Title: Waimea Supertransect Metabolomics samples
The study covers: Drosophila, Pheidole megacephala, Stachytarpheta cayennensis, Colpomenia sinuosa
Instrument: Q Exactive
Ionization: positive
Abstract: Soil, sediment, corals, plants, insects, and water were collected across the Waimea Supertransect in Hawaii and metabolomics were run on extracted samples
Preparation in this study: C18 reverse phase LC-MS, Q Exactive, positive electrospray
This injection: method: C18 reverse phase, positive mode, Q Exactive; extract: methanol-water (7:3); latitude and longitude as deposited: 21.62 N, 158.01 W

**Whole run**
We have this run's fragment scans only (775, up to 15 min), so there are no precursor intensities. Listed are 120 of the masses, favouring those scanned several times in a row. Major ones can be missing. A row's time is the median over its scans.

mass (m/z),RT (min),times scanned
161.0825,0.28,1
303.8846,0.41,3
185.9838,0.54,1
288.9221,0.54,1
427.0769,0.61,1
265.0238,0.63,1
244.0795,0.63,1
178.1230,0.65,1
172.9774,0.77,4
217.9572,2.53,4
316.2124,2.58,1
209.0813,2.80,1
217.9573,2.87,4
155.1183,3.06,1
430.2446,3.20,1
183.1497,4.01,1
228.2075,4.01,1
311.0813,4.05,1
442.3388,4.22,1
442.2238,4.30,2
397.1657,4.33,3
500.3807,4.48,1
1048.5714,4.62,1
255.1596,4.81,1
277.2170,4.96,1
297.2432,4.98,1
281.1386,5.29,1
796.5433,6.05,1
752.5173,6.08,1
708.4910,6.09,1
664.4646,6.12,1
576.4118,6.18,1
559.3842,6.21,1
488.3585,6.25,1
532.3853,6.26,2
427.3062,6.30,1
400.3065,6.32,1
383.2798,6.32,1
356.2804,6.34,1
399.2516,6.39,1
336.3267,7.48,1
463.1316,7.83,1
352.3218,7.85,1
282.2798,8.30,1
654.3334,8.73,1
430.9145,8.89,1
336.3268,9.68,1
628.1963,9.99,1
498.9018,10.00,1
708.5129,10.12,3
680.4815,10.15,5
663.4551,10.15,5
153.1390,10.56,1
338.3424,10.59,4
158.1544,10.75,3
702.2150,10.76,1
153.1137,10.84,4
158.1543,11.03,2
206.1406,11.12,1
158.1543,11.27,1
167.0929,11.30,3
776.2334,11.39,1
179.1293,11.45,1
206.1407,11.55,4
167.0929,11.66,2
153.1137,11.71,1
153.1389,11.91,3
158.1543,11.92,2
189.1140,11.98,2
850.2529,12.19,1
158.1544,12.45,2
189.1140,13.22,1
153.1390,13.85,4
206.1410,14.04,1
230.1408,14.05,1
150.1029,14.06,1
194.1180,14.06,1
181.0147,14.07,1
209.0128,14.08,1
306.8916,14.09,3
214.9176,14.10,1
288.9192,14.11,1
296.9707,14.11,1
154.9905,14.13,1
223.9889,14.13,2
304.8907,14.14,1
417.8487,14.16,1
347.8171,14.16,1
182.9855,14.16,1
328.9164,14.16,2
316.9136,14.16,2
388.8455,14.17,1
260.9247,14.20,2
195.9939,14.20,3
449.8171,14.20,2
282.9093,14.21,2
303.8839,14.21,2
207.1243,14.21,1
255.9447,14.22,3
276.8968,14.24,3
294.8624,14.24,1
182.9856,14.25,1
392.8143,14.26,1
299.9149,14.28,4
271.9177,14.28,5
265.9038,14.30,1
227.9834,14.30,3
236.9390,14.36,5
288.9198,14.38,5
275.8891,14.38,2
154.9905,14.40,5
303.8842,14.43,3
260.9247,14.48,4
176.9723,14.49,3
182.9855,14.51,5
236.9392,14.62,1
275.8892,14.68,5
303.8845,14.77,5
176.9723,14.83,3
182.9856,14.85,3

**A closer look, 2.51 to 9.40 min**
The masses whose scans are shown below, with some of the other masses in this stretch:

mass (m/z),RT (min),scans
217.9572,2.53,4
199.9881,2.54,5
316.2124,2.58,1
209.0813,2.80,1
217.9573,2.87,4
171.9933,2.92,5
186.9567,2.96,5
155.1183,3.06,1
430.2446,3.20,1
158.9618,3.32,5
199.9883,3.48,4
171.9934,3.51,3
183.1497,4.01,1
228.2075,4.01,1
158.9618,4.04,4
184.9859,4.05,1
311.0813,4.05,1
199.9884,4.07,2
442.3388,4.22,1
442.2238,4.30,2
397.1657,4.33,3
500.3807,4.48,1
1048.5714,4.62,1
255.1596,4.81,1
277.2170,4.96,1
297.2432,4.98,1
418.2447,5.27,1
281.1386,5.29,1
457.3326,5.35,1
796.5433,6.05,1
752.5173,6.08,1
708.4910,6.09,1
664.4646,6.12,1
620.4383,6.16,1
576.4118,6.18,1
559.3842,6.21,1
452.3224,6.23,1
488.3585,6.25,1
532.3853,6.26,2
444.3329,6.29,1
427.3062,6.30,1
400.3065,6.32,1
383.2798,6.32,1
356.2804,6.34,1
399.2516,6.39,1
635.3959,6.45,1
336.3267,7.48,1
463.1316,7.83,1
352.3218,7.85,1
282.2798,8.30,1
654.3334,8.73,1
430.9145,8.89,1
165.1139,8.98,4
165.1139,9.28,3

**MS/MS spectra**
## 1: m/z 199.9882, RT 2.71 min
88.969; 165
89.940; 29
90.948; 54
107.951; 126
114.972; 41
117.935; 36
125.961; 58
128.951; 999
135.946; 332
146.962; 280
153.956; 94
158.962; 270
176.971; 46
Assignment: Likely inorganic or metal-containing ion.

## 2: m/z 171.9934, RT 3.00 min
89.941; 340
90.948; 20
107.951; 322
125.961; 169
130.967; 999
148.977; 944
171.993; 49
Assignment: Likely inorganic or metal-containing ion.

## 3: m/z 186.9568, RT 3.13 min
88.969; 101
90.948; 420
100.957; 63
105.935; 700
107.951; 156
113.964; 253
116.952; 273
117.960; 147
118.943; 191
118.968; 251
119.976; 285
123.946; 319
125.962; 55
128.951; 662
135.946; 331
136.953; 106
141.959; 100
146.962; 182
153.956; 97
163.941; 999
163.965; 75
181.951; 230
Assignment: Likely inorganic or metal-containing ion.

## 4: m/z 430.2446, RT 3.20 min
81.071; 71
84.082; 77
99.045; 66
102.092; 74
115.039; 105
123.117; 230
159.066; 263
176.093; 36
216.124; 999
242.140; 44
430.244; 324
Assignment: Likely COC(=O)CCC(=O)OCCN1C(C)(C)CC(OC(=O)CCC(=O)OC)CC1(C)C (C21H35NO8, [M+H]+).
Annotated peaks:
  81.071 = C6H9+
  84.082 = C5H10N+ tetrahydropyridinium (piperidine type)
  99.045 = C5H7O2+
  102.092 = C5H12NO+
  115.039 = C5H7O3+
  123.117 = C9H15+
  159.066 = C7H11O4+
  216.124 = C10H18NO4+
  242.140 = C12H20NO4+
  430.244 = precursor
Candidates for C21H35NO8 [M+H]+, with the chance of each:
  COC(=O)CCC(=O)OCCN1C(C)(C)CC(OC(=O)CCC(=O)OC)CC1(C)C, p=0.78
  not listed, p=0.22

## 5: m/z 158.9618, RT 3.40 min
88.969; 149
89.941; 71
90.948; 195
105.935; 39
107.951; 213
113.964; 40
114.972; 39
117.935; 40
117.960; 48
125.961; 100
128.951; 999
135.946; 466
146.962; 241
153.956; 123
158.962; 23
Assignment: Likely salt cluster ion.

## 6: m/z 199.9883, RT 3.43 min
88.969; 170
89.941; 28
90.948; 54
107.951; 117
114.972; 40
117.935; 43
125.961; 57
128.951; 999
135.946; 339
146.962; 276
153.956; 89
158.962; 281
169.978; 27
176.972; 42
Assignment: Likely inorganic or metal-containing ion.

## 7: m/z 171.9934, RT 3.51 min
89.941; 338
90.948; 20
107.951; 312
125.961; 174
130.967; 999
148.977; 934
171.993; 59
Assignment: Likely inorganic or metal-containing ion.

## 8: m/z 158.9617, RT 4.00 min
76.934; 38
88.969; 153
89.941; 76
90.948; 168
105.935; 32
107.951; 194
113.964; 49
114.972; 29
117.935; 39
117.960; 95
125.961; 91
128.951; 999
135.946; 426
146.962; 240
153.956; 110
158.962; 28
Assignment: Likely salt cluster ion.

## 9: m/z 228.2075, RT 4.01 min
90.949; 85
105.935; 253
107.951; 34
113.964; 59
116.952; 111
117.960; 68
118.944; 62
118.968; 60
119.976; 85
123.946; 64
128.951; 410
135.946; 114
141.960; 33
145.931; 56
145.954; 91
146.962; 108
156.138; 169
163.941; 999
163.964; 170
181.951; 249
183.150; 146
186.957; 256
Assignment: Likely inorganic or metal-containing ion.

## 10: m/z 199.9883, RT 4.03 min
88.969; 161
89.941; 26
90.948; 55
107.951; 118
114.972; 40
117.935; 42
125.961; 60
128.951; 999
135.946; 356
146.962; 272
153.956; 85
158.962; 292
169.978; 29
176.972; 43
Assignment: Likely inorganic or metal-containing ion.

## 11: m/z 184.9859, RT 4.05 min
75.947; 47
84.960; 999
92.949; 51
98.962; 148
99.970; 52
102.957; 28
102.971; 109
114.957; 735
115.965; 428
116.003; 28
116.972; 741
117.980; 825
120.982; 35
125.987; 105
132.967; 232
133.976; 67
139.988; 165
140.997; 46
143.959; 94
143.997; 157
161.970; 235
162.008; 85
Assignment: Likely inorganic or metal-containing ion.

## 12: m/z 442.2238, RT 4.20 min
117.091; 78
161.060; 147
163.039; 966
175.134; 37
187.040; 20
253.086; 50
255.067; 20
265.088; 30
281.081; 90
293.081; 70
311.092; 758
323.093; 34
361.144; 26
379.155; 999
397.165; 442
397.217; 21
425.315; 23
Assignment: Tentative composition C25H32NO6+.
Annotated peaks:
  117.091 = C6H13O2+
  161.060 = C10H9O2+
  163.039 = C9H7O3+
  253.086 = C16H13O3+
  281.081 = C17H13O4+
  311.092 = C18H15O5+
  379.155 = C23H23O5+
  397.165 = C23H25O6+ (loss of C2H7N)

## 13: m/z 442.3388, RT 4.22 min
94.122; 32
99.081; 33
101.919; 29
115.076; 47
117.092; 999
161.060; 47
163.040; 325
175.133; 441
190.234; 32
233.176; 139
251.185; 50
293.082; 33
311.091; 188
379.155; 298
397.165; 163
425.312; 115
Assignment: [M+NH4]+ of C21H44O8; best candidate, uncertain: PPG (7), CC(O)COC(C)COC(C)COC(C)COC(C)COC(C)COC(C)CO.
Annotated peaks:
  115.076 = C6H11O2+
  117.092 = C6H13O2+
  161.060 = C10H9O2+
  175.133 = C9H19O3+
  233.176 = C12H25O4+
  425.312 = C21H45O8+ (loss of NH3)
Candidates for C21H44O8 [M+NH4]+, with the chance of each:
  PPG (7), CC(O)COC(C)COC(C)COC(C)COC(C)COC(C)COC(C)CO, p=0.64
  CC(O)COCC(C)OCC(C)OCC(C)OCC(C)OCC(C)OCC(C)O, p=0.04
  not listed, p=0.32

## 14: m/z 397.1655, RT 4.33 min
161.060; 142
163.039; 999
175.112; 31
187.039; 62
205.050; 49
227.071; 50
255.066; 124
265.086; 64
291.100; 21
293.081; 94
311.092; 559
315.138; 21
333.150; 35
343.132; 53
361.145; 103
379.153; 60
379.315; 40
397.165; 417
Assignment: Composition C23H25O6+; not identified further.
Annotated peaks:
  161.060 = C10H9O2+
  163.039 = C9H7O3+
  187.039 = C11H7O3+
  205.050 = C11H9O4+
  227.071 = C14H11O3+
  255.066 = C15H11O4+
  311.092 = C18H15O5+ (loss of C5H10O)
  361.145 = C23H21O4+ (loss of 2 H2O)
  397.165 = precursor

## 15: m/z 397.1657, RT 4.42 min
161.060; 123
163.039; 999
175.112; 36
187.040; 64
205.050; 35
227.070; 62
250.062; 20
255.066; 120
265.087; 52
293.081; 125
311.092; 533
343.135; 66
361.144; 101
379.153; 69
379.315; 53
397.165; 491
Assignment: Composition C23H25O6+; not identified further.
Annotated peaks:
  161.060 = C10H9O2+
  163.039 = C9H7O3+
  187.040 = C11H7O3+
  255.066 = C15H11O4+
  265.087 = C17H13O3+
  293.081 = C18H13O4+
  311.092 = C18H15O5+ (loss of C5H10O)
  343.135 = C23H19O3+ (loss of 3 H2O)
  361.144 = C23H21O4+ (loss of 2 H2O)
  397.165 = precursor

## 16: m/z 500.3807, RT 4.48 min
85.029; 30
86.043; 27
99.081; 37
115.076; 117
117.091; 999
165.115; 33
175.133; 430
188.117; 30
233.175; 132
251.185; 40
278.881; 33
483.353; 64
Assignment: [M+NH4]+ of C24H50O9; best candidate, uncertain: PPG (8), CC(O)COC(C)COC(C)COC(C)COC(C)COC(C)COC(C)COC(C)CO.
Annotated peaks:
  115.076 = C6H11O2+
  117.091 = C6H13O2+
  175.133 = C9H19O3+
  233.175 = C12H25O4+
  483.353 = C24H51O9+ (loss of NH3)
Candidates for C24H50O9 [M+NH4]+, with the chance of each:
  PPG (8), CC(O)COC(C)COC(C)COC(C)COC(C)COC(C)COC(C)COC(C)CO, p=0.65
  OCCCOCCCOCCCOCCCOCCCOCCCOCCCOCCCO, p=0.05
  CC(O)COC(C)COC(C)COC(C)COCC(C)OCC(C)OCC(C)OCC(C)O, p=0.04
  not listed, p=0.26

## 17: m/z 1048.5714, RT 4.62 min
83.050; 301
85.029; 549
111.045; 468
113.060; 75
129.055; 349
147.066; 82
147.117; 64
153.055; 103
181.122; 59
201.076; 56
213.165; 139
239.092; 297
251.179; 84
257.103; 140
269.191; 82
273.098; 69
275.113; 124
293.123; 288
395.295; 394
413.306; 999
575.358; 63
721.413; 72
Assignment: [M+NH4]+ of C51H82O21; a weak lead is CC1CCC2(OC1)OC1CC3C4CC=C5CC(OC6OC(CO)C(OC7OC(C)C(OC8OC(CO)C(O)C(O)C8O)C(O)C7O)C(O)C6OC6OC(C)C(O)C(O)C6O)CCC5(C)C4CCC3(C)C1C2C or something close to it.
Annotated peaks:
  83.050 = C5H7O+
  85.029 = C4H5O2+
  111.045 = C6H7O2+
  113.060 = C6H9O2+
  129.055 = C6H9O3+
  147.066 = C6H11O4+
  147.117 = C11H15+
  153.055 = C8H9O3+
  181.122 = C11H17O2+
  201.076 = C9H13O5+
  213.165 = C16H21+
  239.092 = C12H15O5+
  257.103 = C12H17O6+
  269.191 = C19H25O+
  273.098 = C12H17O7+
  275.113 = C12H19O7+
  413.306 = C27H41O3+

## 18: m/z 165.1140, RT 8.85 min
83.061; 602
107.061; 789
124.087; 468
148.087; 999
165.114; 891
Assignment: Composition C8H13N4+; not identified further.
Annotated peaks:
  83.061 = C4H7N2+ (loss of C4H6N2)
  107.061 = C6H7N2+ (loss of C2H6N2)
  124.087 = C6H10N3+ (loss of C2H3N)
  148.087 = C8H10N3+ (loss of NH3)
  165.114 = precursor

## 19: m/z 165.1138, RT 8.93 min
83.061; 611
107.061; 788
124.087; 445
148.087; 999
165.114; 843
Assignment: Composition C8H13N4+; not identified further.
Annotated peaks:
  83.061 = C4H7N2+ (loss of C4H6N2)
  107.061 = C6H7N2+ (loss of C2H6N2)
  124.087 = C6H10N3+ (loss of C2H3N)
  148.087 = C8H10N3+ (loss of NH3)
  165.114 = precursor

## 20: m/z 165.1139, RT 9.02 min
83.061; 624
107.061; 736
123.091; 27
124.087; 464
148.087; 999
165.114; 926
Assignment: Composition C8H13N4+; not identified further.
Annotated peaks:
  83.061 = C4H7N2+ (loss of C4H6N2)
  107.061 = C6H7N2+ (loss of C2H6N2)
  124.087 = C6H10N3+ (loss of C2H3N)
  148.087 = C8H10N3+ (loss of NH3)
  165.114 = precursor

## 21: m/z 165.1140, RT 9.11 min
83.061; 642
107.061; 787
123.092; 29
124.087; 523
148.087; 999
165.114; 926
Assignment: Composition C8H13N4+; not identified further.
Annotated peaks:
  83.061 = C4H7N2+ (loss of C4H6N2)
  107.061 = C6H7N2+ (loss of C2H6N2)
  124.087 = C6H10N3+ (loss of C2H3N)
  148.087 = C8H10N3+ (loss of NH3)
  165.114 = precursor

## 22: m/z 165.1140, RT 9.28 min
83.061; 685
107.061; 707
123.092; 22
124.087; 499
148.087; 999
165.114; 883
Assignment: Composition C8H13N4+; not identified further.
Annotated peaks:
  83.061 = C4H7N2+ (loss of C4H6N2)
  107.061 = C6H7N2+ (loss of C2H6N2)
  124.087 = C6H10N3+ (loss of C2H3N)
  148.087 = C8H10N3+ (loss of NH3)
  165.114 = precursor

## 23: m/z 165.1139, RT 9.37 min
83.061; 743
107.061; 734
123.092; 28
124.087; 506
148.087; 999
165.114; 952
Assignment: Composition C8H13N4+; not identified further.
Annotated peaks:
  83.061 = C4H7N2+ (loss of C4H6N2)
  107.061 = C6H7N2+ (loss of C2H6N2)
  124.087 = C6H10N3+ (loss of C2H3N)
  148.087 = C8H10N3+ (loss of NH3)
  165.114 = precursor

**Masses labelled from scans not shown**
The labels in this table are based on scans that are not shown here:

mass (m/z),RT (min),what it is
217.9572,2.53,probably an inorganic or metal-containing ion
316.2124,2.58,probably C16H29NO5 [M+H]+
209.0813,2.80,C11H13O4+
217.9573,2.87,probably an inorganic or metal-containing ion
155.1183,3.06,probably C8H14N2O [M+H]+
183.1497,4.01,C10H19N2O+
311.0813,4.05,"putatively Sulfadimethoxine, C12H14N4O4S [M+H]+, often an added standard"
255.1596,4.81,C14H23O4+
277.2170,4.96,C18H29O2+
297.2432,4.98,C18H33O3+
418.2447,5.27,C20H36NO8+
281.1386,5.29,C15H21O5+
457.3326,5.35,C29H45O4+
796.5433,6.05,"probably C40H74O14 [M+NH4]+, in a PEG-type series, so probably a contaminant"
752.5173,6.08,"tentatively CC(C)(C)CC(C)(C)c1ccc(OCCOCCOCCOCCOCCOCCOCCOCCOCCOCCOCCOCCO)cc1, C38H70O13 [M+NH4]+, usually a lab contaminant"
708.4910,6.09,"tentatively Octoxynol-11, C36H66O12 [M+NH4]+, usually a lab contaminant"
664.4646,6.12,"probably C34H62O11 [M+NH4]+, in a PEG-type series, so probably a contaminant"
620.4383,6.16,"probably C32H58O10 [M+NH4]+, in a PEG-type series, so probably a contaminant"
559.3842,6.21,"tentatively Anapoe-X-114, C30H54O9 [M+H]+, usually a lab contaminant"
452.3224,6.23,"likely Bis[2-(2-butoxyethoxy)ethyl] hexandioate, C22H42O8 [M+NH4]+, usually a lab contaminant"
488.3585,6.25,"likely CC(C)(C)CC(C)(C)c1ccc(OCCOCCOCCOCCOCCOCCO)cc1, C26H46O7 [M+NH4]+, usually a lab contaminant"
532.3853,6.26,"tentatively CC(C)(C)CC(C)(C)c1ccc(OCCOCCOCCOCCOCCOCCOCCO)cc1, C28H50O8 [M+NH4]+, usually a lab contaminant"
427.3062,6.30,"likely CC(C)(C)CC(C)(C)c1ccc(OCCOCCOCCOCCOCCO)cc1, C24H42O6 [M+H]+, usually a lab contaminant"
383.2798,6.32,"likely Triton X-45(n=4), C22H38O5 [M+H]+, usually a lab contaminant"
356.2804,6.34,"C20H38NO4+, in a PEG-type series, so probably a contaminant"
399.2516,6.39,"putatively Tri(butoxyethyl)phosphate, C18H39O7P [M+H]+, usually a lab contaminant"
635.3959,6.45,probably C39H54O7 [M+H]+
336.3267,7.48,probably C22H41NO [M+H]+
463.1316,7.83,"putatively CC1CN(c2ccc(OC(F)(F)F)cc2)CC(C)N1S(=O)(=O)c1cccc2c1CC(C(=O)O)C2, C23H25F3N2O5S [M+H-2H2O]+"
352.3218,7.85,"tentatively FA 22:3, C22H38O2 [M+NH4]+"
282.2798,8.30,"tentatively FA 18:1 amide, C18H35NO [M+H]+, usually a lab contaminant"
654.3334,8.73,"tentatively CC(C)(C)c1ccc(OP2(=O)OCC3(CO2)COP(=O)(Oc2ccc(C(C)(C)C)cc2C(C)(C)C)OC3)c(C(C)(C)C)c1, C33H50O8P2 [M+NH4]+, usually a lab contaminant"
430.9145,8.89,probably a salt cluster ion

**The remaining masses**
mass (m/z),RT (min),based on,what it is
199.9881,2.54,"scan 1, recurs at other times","probably an inorganic or metal-containing ion (perhaps background, or a peak's tail)"
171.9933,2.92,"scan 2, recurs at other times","probably an inorganic or metal-containing ion (perhaps background, or a peak's tail)"
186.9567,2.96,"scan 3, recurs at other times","probably an inorganic or metal-containing ion (perhaps background, or a peak's tail)"
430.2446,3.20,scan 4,"likely COC(=O)CCC(=O)OCCN1C(C)(C)CC(OC(=O)CCC(=O)OC)CC1(C)C, C21H35NO8 [M+H]+, usually a lab contaminant"
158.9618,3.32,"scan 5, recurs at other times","probably a salt cluster ion (perhaps background, or a peak's tail)"
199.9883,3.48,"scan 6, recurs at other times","probably an inorganic or metal-containing ion (perhaps background, or a peak's tail)"
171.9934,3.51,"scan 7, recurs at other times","probably an inorganic or metal-containing ion (perhaps background, or a peak's tail)"
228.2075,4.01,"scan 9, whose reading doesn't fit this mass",not assigned
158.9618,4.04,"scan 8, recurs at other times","probably a salt cluster ion (perhaps background, or a peak's tail)"
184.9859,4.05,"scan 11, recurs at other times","probably an inorganic or metal-containing ion (perhaps background, or a peak's tail)"
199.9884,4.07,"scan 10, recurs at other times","probably an inorganic or metal-containing ion (perhaps background, or a peak's tail)"
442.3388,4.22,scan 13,"tentatively PPG (7), C21H44O8 [M+NH4]+, usually a lab contaminant"
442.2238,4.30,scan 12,tentatively C25H32NO6+
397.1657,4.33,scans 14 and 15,C23H25O6+
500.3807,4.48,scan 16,"tentatively PPG (8), C24H50O9 [M+NH4]+, usually a lab contaminant"
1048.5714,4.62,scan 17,"tentatively CC1CCC2(OC1)OC1CC3C4CC=C5CC(OC6OC(CO)C(OC7OC(C)C(OC8OC(CO)C(O)C(O)C8O)C(O)C7O)C(O)C6OC6OC(C)C(O)C(O)C6O)CCC5(C)C4CCC3(C)C1C2C or an isomer, C51H82O21 [M+NH4]+"
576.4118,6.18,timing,"probably [M+NH4]+ of the molecule that gives 559.3842 (tentatively Anapoe-X-114), usually a lab contaminant"
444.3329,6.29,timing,"probably [M+NH4]+ of the molecule that gives 427.3062 (likely CC(C)(C)CC(C)(C)c1ccc(OCCOCCOCCOCCOCCO)cc1), usually a lab contaminant"
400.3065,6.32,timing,"probably [M+NH4]+ of the molecule that gives 383.2798 (likely Triton X-45(n=4)), usually a lab contaminant"
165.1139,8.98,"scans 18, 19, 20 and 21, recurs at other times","C8H13N4+ (perhaps background, or a peak's tail)"
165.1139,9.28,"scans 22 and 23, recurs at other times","C8H13N4+ (perhaps background, or a peak's tail)"

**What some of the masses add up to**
- At 6.21 min, 2 masses probably come from one molecule, tentatively Anapoe-X-114 (C30H54O9), usually a lab contaminant: 559.3842 [M+H]+ and 576.4118 [M+NH4]+.
- At 6.30 min, 2 masses probably come from one molecule, likely CC(C)(C)CC(C)(C)c1ccc(OCCOCCOCCOCCOCCO)cc1 (C24H42O6), usually a lab contaminant: 427.3062 [M+H]+ and 444.3329 [M+NH4]+.
- At 6.32 min, 2 masses probably come from one molecule, likely Triton X-45(n=4) (C22H38O5), usually a lab contaminant: 383.2798 [M+H]+ and 400.3065 [M+NH4]+.